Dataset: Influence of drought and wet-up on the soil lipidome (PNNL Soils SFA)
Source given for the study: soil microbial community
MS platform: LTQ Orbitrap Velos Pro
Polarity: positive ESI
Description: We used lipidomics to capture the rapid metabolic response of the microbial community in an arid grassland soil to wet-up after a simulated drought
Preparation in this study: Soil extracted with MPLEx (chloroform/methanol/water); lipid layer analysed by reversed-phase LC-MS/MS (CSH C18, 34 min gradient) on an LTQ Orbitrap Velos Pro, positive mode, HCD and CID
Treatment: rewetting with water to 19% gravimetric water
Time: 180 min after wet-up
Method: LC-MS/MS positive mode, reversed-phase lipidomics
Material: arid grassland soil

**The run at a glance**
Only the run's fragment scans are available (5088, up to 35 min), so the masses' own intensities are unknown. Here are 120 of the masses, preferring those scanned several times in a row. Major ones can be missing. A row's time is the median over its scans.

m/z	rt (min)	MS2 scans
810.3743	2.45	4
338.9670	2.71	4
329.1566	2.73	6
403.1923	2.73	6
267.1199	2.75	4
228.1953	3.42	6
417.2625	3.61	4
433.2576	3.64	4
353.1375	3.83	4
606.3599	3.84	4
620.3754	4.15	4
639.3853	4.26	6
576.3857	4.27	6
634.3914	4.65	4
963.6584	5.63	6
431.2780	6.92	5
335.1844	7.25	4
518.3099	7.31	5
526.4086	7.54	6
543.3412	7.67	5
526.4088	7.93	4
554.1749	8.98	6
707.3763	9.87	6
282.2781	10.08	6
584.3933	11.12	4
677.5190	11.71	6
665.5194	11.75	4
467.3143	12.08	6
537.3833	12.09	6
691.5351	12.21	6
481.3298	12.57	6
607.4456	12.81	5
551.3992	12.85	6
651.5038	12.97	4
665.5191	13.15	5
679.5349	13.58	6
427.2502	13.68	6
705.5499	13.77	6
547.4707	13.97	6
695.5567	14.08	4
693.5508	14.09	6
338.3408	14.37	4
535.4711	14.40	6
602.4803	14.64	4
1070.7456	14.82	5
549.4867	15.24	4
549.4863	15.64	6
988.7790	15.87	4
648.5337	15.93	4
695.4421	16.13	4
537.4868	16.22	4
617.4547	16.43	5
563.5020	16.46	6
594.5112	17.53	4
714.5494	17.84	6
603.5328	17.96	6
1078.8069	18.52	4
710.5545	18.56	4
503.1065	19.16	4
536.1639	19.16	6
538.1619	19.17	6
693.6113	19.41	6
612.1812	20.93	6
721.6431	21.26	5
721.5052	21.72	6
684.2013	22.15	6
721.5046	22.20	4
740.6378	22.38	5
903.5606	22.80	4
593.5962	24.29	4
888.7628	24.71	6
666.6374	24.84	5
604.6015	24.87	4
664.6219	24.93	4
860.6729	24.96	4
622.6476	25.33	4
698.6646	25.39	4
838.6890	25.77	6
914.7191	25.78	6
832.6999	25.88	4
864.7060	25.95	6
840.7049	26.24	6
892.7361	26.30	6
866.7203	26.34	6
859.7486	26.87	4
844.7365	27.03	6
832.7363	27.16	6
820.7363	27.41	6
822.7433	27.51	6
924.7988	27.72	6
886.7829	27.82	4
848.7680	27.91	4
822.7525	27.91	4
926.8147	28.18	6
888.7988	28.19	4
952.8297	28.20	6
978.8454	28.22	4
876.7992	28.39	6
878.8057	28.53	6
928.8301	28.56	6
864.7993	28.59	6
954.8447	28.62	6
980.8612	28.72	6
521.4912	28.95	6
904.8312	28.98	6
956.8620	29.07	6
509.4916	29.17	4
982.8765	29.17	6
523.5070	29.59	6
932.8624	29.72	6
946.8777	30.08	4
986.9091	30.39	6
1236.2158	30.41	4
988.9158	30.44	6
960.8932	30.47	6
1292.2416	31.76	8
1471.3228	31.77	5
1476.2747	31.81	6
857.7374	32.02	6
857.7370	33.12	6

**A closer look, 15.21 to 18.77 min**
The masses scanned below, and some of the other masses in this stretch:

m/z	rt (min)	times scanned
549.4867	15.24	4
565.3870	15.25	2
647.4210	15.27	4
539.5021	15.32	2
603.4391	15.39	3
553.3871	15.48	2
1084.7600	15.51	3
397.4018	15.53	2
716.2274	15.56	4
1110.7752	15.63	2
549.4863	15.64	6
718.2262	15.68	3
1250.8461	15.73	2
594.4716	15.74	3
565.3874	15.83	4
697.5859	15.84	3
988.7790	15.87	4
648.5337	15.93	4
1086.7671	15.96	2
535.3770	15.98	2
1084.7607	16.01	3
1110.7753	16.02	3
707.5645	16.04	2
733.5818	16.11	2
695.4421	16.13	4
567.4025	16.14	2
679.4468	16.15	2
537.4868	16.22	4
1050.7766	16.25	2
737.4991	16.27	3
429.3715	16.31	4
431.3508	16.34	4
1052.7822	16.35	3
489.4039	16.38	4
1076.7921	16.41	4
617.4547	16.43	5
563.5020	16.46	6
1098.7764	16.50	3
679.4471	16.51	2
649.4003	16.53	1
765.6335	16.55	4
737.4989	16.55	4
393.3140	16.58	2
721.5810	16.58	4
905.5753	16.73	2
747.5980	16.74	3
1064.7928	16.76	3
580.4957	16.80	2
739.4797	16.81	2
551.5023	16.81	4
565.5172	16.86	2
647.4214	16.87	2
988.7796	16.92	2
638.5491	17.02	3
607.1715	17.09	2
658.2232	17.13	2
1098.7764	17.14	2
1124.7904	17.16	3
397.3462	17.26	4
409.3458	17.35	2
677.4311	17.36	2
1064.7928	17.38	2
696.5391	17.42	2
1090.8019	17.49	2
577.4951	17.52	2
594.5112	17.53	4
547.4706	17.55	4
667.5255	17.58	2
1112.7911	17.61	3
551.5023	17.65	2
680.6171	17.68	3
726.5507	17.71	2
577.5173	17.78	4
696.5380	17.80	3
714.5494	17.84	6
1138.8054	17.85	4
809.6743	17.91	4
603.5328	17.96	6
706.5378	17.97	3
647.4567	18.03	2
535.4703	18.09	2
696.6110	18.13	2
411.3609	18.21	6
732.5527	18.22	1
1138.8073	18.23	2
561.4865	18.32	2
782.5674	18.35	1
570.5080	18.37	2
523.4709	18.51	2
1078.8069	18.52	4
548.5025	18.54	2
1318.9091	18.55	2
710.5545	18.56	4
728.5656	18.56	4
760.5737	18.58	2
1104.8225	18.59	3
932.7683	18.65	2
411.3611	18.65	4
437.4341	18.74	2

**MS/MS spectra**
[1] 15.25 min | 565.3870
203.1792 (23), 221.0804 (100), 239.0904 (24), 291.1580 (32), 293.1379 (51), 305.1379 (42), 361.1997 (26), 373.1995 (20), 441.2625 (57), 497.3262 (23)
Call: Likely formula C36H52O5 ([M+H]+, ion C36H53O5+).
Peak formulas, by exact mass:
  497.3262: C31H45O5+ loss of C5H8
  441.2625: C27H37O5+
  373.1995: C22H29O5+
  361.1997: C21H29O5+
  305.1379: C17H21O5+
  293.1379: C16H21O5+
  291.1580: C17H23O4+
  239.0904: C12H15O5+
  221.0804: C12H13O4+
  203.1792: C15H23+
Candidates for C36H52O5 [M+H]+, with the chance of each:
  CCC(C)C(=O)C12C(=O)C3=C(OC(C)(C)C4OC34)C(CC=C(C)C)(CC(CC=C(C)C)C1(C)CCC=C(C)C)C2=O (in silico), p=14%
  none of these, p=86%

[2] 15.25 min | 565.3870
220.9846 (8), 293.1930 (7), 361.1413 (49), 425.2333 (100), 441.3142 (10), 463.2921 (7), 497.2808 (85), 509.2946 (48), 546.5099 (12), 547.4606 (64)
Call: Tentative composition C36H53O5+. A better scan would help confirm this. Some main peaks are unassigned, so the spectrum may be mixed.

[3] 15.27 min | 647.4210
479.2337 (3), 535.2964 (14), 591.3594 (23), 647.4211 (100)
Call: Neutral losses: C4H8 to 591.3594. Tentative formulas, best first: C30H63O14+, score 0.23. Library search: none.

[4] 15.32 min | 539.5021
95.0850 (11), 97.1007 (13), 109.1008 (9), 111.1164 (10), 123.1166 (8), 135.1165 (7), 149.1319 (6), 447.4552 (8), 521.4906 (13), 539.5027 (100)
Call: Composition C34H67O4+; not identified further.
Peak formulas, by exact mass:
  539.5027: C34H67O4+ (precursor)
  521.4906: C34H65O3+ loss of H2O
  447.4552: C31H59O+ loss of C3H8O3
  149.1319: C11H17+
  135.1165: C10H15+
  123.1166: C9H15+
  111.1164: C8H15+
  109.1008: C8H13+
  97.1007: C7H13+
  95.0850: C7H11+

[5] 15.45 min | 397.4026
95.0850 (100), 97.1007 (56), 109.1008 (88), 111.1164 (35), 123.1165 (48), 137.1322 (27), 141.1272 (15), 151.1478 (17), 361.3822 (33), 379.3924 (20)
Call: Likely formula C26H52O2 ([M+H]+, ion C26H53O2+).
Peak formulas, by exact mass:
  379.3924: C26H51O+ loss of H2O
  361.3822: C26H49+ loss of 2 H2O
  151.1478: C11H19+
  141.1272: C9H17O+
  137.1322: C10H17+
  123.1165: C9H15+
  111.1164: C8H15+
  109.1008: C8H13+
  97.1007: C7H13+
  95.0850: C7H11+

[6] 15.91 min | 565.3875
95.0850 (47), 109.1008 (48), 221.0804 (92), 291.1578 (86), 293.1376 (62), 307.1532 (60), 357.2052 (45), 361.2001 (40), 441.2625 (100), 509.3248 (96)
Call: Likely formula C36H52O5 ([M+H]+, ion C36H53O5+).
Peak formulas, by exact mass:
  509.3248: C32H45O5+ loss of C4H8
  441.2625: C27H37O5+
  361.2001: C21H29O5+
  357.2052: C22H29O4+
  307.1532: C17H23O5+
  293.1376: C16H21O5+
  291.1578: C17H23O4+
  221.0804: C12H13O4+
  109.1008: C8H13+
  95.0850: C7H11+
Candidates for C36H52O5 [M+H]+, with the chance of each:
  CCC(C)C(=O)C12C(=O)C3=C(OC(C)(C)C4OC34)C(CC=C(C)C)(CC(CC=C(C)C)C1(C)CCC=C(C)C)C2=O (in silico), p=11%
  C=C(C)C=CCC1(C)C(CC=C(C)C)CC2(CC=C(C)C)C(=O)C3=C(OC(C(C)(C)O)C3)C1(C(=O)C(C)CC)C2=O (in silico), p=3%
  none of these, p=86%

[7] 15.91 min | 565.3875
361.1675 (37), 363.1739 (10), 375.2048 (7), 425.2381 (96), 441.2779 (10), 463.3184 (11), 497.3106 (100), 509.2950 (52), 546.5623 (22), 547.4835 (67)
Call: Tentative composition C36H53O5+. A better scan would help confirm this. Some main peaks are unassigned, so the spectrum may be mixed.

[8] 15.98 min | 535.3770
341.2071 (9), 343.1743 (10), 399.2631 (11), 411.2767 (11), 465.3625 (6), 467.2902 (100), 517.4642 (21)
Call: Tentative composition C35H51O4+. A better scan would help confirm this. Some main peaks are unassigned, so the spectrum may be mixed.

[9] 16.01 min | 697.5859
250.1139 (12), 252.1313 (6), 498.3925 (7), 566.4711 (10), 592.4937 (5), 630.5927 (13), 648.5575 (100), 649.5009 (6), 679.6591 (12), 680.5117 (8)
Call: Reads as inorganic or metal-containing ion. A better scan would help confirm this.

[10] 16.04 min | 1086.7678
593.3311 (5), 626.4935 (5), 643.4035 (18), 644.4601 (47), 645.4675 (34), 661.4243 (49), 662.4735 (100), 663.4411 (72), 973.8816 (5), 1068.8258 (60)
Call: Tentative composition C70H104NO8+. This ion alone may not settle the call.
Peak formulas, by exact mass:
  663.4411: C45H59O4+
  662.4735: C39H66O8+•
  661.4243: C45H57O4+
  645.4675: C46H61O2+
  626.4935: C43H64NO2+

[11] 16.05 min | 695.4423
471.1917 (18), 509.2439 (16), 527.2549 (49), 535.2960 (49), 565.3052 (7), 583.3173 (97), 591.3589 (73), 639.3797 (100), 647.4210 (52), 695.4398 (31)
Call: Neutral losses: C4H8 to 639.3797. Tentative formulas, best first: C42H64O6P+, score 0.15. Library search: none.

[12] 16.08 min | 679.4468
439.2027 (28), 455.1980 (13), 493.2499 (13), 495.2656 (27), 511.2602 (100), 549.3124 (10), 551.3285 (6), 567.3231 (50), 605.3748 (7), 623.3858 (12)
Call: Tentative composition C42H64O5P+.
Peak formulas, by exact mass:
  623.3858: C38H56O5P+ loss of C4H8
  605.3748: C38H54O4P+ loss of C4H10O
  567.3231: C34H48O5P+
  551.3285: C34H48O4P+
  549.3124: C34H46O4P+
  511.2602: C30H40O5P+
  495.2656: C30H40O4P+
  493.2499: C30H38O4P+
  455.1980: C26H32O5P+
  439.2027: C26H32O4P+
Candidates for C42H63O5P [M+H]+, with the chance of each:
  CC(C)(C)c1ccc(OP(=O)(Oc2ccc(C(C)(C)C)cc2C(C)(C)C)Oc2ccc(C(C)(C)CO)cc2C(C)(C)C)c(C(C)(C)C)c1 (in silico), p=14%
  none of these, p=86%

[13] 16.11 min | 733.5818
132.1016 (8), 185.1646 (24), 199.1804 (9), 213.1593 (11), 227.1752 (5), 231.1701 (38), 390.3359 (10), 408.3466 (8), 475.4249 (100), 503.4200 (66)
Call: Small ions: 132.1016 C6H14NO2+. Tentative formulas, best first: C40H82N2O7P+, score 0.38; C42H77N4O6+, score 0.19. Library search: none.

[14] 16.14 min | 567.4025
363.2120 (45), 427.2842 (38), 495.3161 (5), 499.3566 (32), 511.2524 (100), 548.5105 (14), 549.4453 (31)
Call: Tentative composition C36H55O5+. Some main peaks are unassigned, so the spectrum may be mixed.

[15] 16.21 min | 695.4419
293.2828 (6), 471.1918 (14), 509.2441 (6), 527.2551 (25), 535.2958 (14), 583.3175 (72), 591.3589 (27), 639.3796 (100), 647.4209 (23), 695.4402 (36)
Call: Neutral losses: C4H8 to 639.3796. Tentative formulas, best first: C42H64O6P+, score 0.23. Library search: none.

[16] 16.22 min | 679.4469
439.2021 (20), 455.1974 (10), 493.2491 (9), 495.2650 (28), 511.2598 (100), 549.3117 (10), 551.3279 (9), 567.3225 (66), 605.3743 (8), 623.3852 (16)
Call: Tentative composition C42H64O5P+.
Peak formulas, by exact mass:
  623.3852: C38H56O5P+ loss of C4H8
  605.3743: C38H54O4P+ loss of C4H10O
  567.3225: C34H48O5P+
  551.3279: C34H48O4P+
  549.3117: C34H46O4P+
  511.2598: C30H40O5P+
  495.2650: C30H40O4P+
  493.2491: C30H38O4P+
  455.1974: C26H32O5P+
  439.2021: C26H32O4P+
Candidates for C42H63O5P [M+H]+, with the chance of each:
  CC(C)(C)c1ccc(OP(=O)(Oc2ccc(C(C)(C)C)cc2C(C)(C)C)Oc2ccc(C(C)(C)CO)cc2C(C)(C)C)c(C(C)(C)C)c1 (in silico), p=14%
  none of these, p=86%

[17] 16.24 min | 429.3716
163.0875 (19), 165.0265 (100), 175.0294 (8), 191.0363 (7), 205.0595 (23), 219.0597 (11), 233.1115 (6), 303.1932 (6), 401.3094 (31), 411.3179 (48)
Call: Composition C29H49O2+; not identified further. A better scan would help confirm this. Some main peaks are unassigned, so the spectrum may be mixed.

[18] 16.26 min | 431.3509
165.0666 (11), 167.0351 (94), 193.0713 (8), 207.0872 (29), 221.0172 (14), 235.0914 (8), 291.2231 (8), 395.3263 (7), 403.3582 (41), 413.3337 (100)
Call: Tentative composition C28H47O3+. Some main peaks are unassigned, so the spectrum may be mixed.

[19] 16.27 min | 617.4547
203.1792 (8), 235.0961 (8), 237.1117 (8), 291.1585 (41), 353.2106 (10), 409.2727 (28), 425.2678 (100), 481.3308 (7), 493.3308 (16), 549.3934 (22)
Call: Neutral losses: C5H8 to 549.3934. Tentative formulas, best first: C41H61O4+, score 0.90. Top candidate: [M+H]+ of C41H60O4. Under C41H61O4+: fragment formulas: 549.3934 C36H53O4+, 493.3308 C32H45O4+, 481.3308 C31H45O4+, 425.2678 C27H37O4+, 409.2727 C27H37O3+, 353.2106 C23H29O3+, 291.1585 C17H23O4+, 237.1117 C13H17O4+, 235.0961 C13H15O4+, 203.1792 C15H23+. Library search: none.

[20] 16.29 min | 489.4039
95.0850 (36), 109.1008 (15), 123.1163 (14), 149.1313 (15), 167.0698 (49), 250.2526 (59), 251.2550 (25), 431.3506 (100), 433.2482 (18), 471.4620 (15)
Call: Tentative composition C30H53N2O3+. A better scan would help confirm this.
Peak formulas, by exact mass:
  431.3506: C28H47O3+ loss of C2H6N2
  250.2526: C17H32N+
  167.0698: C9H11O3+
  149.1313: C11H17+
  123.1163: C9H15+
  109.1008: C8H13+
  95.0850: C7H11+

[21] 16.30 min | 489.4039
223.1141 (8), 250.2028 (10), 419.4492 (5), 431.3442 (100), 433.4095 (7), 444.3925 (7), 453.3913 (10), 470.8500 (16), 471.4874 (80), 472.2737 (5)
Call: Tentative composition C30H53N2O3+. A better scan would help confirm this. Some main peaks are unassigned, so the spectrum may be mixed.

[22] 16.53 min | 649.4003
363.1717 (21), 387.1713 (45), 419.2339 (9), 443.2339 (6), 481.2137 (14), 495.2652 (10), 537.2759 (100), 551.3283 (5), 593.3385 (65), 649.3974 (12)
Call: Neutral losses: C4H8 to 593.3385. Tentative formulas, best first: C40H58O5P+, score 0.34; C30H57N4O11+, score 0.12. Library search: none.

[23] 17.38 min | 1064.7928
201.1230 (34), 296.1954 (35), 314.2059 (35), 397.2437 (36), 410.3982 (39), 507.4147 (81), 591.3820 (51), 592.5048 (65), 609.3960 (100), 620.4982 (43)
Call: No formula scored well. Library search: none.

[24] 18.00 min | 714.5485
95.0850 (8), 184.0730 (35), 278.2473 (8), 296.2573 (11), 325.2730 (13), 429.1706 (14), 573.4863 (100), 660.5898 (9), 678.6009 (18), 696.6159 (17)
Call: Small ions: 95.0850 C7H11+. No formula scored well. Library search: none.

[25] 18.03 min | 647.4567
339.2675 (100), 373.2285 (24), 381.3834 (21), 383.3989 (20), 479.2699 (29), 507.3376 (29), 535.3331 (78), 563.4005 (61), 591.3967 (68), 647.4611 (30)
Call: Tentative composition C42H64O3P+.
Peak formulas, by exact mass:
  647.4611: C42H64O3P+ (precursor)
  591.3967: C38H56O3P+ loss of C4H8
  535.3331: C34H48O3P+
  479.2699: C30H40O3P+
Candidates for C42H63O3P [M+H]+, with the chance of each:
  Irgafos 168, CC(C)(C)c1ccc(OP(Oc2ccc(C(C)(C)C)cc2C(C)(C)C)Oc2ccc(C(C)(C)C)cc2C(C)(C)C)c(C(C)(C)C)c1, p=24%
  tris(3,5-ditert-butylphenyl) phosphite, CC(C)(C)c1cc(OP(Oc2cc(C(C)(C)C)cc(C(C)(C)C)c2)Oc2cc(C(C)(C)C)cc(C(C)(C)C)c2)cc(C(C)(C)C)c1, p=4%
  none of these, p=72%

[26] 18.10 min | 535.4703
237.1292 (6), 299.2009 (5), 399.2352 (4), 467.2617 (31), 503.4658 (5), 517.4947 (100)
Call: Composition C34H63O4+; not identified further. A better scan would help confirm this. Some main peaks are unassigned, so the spectrum may be mixed.

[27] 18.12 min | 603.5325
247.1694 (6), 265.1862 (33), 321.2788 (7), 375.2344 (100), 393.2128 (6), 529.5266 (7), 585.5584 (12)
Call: Tentative composition C39H71O4+. A better scan would help confirm this. Some main peaks are unassigned, so the spectrum may be mixed.

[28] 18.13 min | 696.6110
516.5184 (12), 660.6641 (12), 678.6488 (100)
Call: Reads as inorganic or metal-containing ion.

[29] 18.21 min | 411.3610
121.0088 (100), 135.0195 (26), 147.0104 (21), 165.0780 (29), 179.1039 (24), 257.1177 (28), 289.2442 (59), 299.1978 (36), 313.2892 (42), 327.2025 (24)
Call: Composition C29H47O+; not identified further. A better scan would help confirm this. Some main peaks are unassigned, so the spectrum may be mixed.

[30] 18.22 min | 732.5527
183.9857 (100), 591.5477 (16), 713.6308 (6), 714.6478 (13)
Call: Tentative composition C40H79NO8P+. A better scan would help confirm this. Some main peaks are unassigned, so the spectrum may be mixed.

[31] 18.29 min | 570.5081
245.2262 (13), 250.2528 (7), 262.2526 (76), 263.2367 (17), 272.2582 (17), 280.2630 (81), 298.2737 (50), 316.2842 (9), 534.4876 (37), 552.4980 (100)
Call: Likely formula C34H67NO5 ([M+H]+, ion C34H68NO5+).
Peak formulas, by exact mass:
  552.4980: C34H66NO4+ loss of H2O
  534.4876: C34H64NO3+ loss of 2 H2O
  316.2842: C18H38NO3+
  298.2737: C18H36NO2+
  280.2630: C18H34NO+
  272.2582: C16H34NO2+
  263.2367: C18H31O+
  262.2526: C18H32N+
  250.2528: C17H32N+
  245.2262: C18H29+

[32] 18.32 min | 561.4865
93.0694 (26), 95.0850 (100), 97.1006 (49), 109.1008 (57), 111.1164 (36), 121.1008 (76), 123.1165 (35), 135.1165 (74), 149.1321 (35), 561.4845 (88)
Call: Tentative composition C36H65O4+.
Peak formulas, by exact mass:
  561.4845: C36H65O4+ (precursor)
  149.1321: C11H17+
  135.1165: C10H15+
  123.1165: C9H15+
  121.1008: C9H13+
  111.1164: C8H15+
  109.1008: C8H13+
  97.1006: C7H13+
  95.0850: C7H11+
  93.0694: C7H9+

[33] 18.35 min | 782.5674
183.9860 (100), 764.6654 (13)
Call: Tentative composition C44H81NO8P+.

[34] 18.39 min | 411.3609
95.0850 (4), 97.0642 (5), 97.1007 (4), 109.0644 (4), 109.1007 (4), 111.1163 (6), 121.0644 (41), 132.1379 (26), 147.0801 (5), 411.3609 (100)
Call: Likely formula C29H46O ([M+H]+, ion C29H47O+).
Peak formulas, by exact mass:
  411.3609: C29H47O+ (precursor)
  147.0801: C10H11O+
  121.0644: C8H9O+
  111.1163: C8H15+
  109.1007: C8H13+
  109.0644: C7H9O+
  97.1007: C7H13+
  97.0642: C6H9O+
  95.0850: C7H11+
Candidates for C29H46O [M+H]+, with the chance of each:
  CCC(CCC(C)C1CCC2C3CC=C4CC(=O)C=CC4(C)C3CCC12C)C(C)C, p=48%
  5DFB5B8A-B23B-476A-A16D-E3081D5A7195, CCC(CCC(C)C1CCC2C3CCC4=CC=CC(=O)C4(C)C3CCC12C)C(C)C, p=5%
  none of these, p=47%

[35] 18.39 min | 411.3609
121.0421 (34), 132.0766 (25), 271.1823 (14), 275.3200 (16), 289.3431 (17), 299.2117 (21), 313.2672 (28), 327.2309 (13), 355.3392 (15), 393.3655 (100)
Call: Composition C29H47O+; not identified further. A better scan would help confirm this. Some main peaks are unassigned, so the spectrum may be mixed.

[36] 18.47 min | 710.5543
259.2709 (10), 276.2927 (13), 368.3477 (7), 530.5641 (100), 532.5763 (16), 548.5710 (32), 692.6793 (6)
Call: Tentative composition C41H76NO8+.
Peak formulas, by exact mass:
  530.5641: C37H72N+

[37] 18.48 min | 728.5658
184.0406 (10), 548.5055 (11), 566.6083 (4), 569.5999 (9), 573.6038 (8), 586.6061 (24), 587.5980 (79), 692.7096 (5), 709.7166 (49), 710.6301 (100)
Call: Tentative composition C41H78NO9+. A better scan would help confirm this. Some main peaks are unassigned, so the spectrum may be mixed.

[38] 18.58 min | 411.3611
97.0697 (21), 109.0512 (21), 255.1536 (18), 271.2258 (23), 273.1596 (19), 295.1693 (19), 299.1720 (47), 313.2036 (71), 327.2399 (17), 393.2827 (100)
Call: Composition C29H47O+; not identified further. A better scan would help confirm this. Some main peaks are unassigned, so the spectrum may be mixed.

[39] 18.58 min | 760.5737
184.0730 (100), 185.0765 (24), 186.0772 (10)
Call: A weak lead: PC 34:2, C42H80NO8P, [M+H]+. The selected precursor is its M+2 isotope peak.

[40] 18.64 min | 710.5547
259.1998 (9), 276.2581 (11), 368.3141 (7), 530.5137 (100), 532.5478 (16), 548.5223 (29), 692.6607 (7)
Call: Tentative composition C41H76NO8+. A better scan would help confirm this.
Peak formulas, by exact mass:
  530.5137: C32H68NO4+
  368.3141: C22H42NO3+

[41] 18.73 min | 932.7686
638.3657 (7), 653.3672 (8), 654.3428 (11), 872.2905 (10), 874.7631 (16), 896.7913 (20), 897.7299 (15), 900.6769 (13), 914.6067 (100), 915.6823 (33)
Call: Tentative composition C60H102NO6+.

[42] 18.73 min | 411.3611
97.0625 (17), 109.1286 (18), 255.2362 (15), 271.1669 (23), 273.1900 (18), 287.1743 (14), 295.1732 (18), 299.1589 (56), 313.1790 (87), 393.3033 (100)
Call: Composition C29H47O+; not identified further. A better scan would help confirm this. Some main peaks are unassigned, so the spectrum may be mixed.

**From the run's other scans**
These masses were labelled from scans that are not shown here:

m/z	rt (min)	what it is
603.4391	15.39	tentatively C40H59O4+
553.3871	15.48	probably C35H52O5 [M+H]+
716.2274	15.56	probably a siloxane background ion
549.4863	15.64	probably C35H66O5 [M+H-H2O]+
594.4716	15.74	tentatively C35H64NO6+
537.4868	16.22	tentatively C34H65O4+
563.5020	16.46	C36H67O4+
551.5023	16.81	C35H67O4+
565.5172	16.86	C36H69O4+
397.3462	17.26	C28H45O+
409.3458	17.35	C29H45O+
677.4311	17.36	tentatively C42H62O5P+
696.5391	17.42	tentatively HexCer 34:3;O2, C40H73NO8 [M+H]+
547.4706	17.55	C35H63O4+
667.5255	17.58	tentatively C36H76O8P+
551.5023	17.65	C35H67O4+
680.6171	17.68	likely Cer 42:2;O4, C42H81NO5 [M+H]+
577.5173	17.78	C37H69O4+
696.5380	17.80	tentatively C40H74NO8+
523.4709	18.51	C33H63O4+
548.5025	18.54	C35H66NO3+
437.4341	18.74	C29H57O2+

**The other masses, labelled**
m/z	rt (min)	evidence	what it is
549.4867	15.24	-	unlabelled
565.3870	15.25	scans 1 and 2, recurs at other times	probably C36H52O5 [M+H]+ (perhaps background, or a peak's tail)
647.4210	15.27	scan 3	unlabelled
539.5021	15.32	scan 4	C34H67O4+
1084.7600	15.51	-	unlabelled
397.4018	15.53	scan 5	probably C26H52O2 [M+H]+
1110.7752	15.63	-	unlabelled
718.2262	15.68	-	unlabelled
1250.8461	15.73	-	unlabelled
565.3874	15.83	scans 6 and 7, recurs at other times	probably C36H52O5 [M+H]+ (perhaps background, or a peak's tail)
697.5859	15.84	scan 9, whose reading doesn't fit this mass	unlabelled
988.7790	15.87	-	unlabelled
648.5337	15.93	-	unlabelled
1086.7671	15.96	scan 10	tentatively C70H104NO8+
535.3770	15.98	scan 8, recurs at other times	tentatively C35H51O4+ (the spectrum may be mixed) (perhaps background, or a peak's tail)
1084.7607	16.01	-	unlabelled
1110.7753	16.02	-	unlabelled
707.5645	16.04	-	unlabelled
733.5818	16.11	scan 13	unlabelled
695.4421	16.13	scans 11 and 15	unlabelled
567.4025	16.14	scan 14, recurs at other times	tentatively C36H55O5+ (the spectrum may be mixed) (perhaps background, or a peak's tail)
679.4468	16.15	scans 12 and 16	tentatively C42H64O5P+
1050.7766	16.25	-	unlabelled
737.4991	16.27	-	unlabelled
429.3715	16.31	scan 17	probably C29H49O2+ (the spectrum may be mixed)
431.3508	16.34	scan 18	tentatively C28H47O3+ (the spectrum may be mixed)
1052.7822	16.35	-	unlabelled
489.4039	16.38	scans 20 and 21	tentatively C30H53N2O3+
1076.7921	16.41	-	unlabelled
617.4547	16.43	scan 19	unlabelled
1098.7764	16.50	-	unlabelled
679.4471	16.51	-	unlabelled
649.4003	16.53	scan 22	unlabelled
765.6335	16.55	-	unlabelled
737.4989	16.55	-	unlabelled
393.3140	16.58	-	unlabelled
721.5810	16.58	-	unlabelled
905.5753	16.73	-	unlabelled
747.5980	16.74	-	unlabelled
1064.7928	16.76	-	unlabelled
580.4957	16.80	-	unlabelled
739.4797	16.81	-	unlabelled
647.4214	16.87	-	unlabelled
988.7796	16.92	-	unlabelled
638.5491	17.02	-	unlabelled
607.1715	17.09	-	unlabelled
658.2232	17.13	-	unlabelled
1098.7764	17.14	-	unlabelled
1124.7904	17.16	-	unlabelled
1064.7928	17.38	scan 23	unlabelled
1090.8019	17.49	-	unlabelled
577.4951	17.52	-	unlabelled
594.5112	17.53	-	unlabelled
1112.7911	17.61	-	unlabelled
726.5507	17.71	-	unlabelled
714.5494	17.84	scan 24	unlabelled
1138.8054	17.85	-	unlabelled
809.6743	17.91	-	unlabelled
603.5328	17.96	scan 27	tentatively C39H71O4+ (the spectrum may be mixed)
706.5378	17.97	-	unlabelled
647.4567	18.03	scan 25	tentatively C42H64O3P+
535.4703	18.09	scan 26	probably C34H63O4+ (the spectrum may be mixed)
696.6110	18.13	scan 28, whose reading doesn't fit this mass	unlabelled
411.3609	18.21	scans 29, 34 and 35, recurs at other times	probably C29H46O [M+H]+ (perhaps background, or a peak's tail)
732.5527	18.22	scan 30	tentatively C40H79NO8P+ (the spectrum may be mixed)
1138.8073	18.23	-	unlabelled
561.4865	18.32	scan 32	tentatively C36H65O4+
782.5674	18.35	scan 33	tentatively C44H81NO8P+
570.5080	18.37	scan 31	probably C34H67NO5 [M+H]+
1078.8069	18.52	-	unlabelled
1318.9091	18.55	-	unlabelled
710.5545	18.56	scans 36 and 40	tentatively C41H76NO8+
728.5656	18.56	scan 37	tentatively C41H78NO9+ (the spectrum may be mixed)
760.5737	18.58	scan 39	perhaps an isotope peak of C42H81NO8P+
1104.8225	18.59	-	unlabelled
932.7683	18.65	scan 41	tentatively C60H102NO6+
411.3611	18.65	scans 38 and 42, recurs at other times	probably C29H47O+ (the spectrum may be mixed) (perhaps background, or a peak's tail)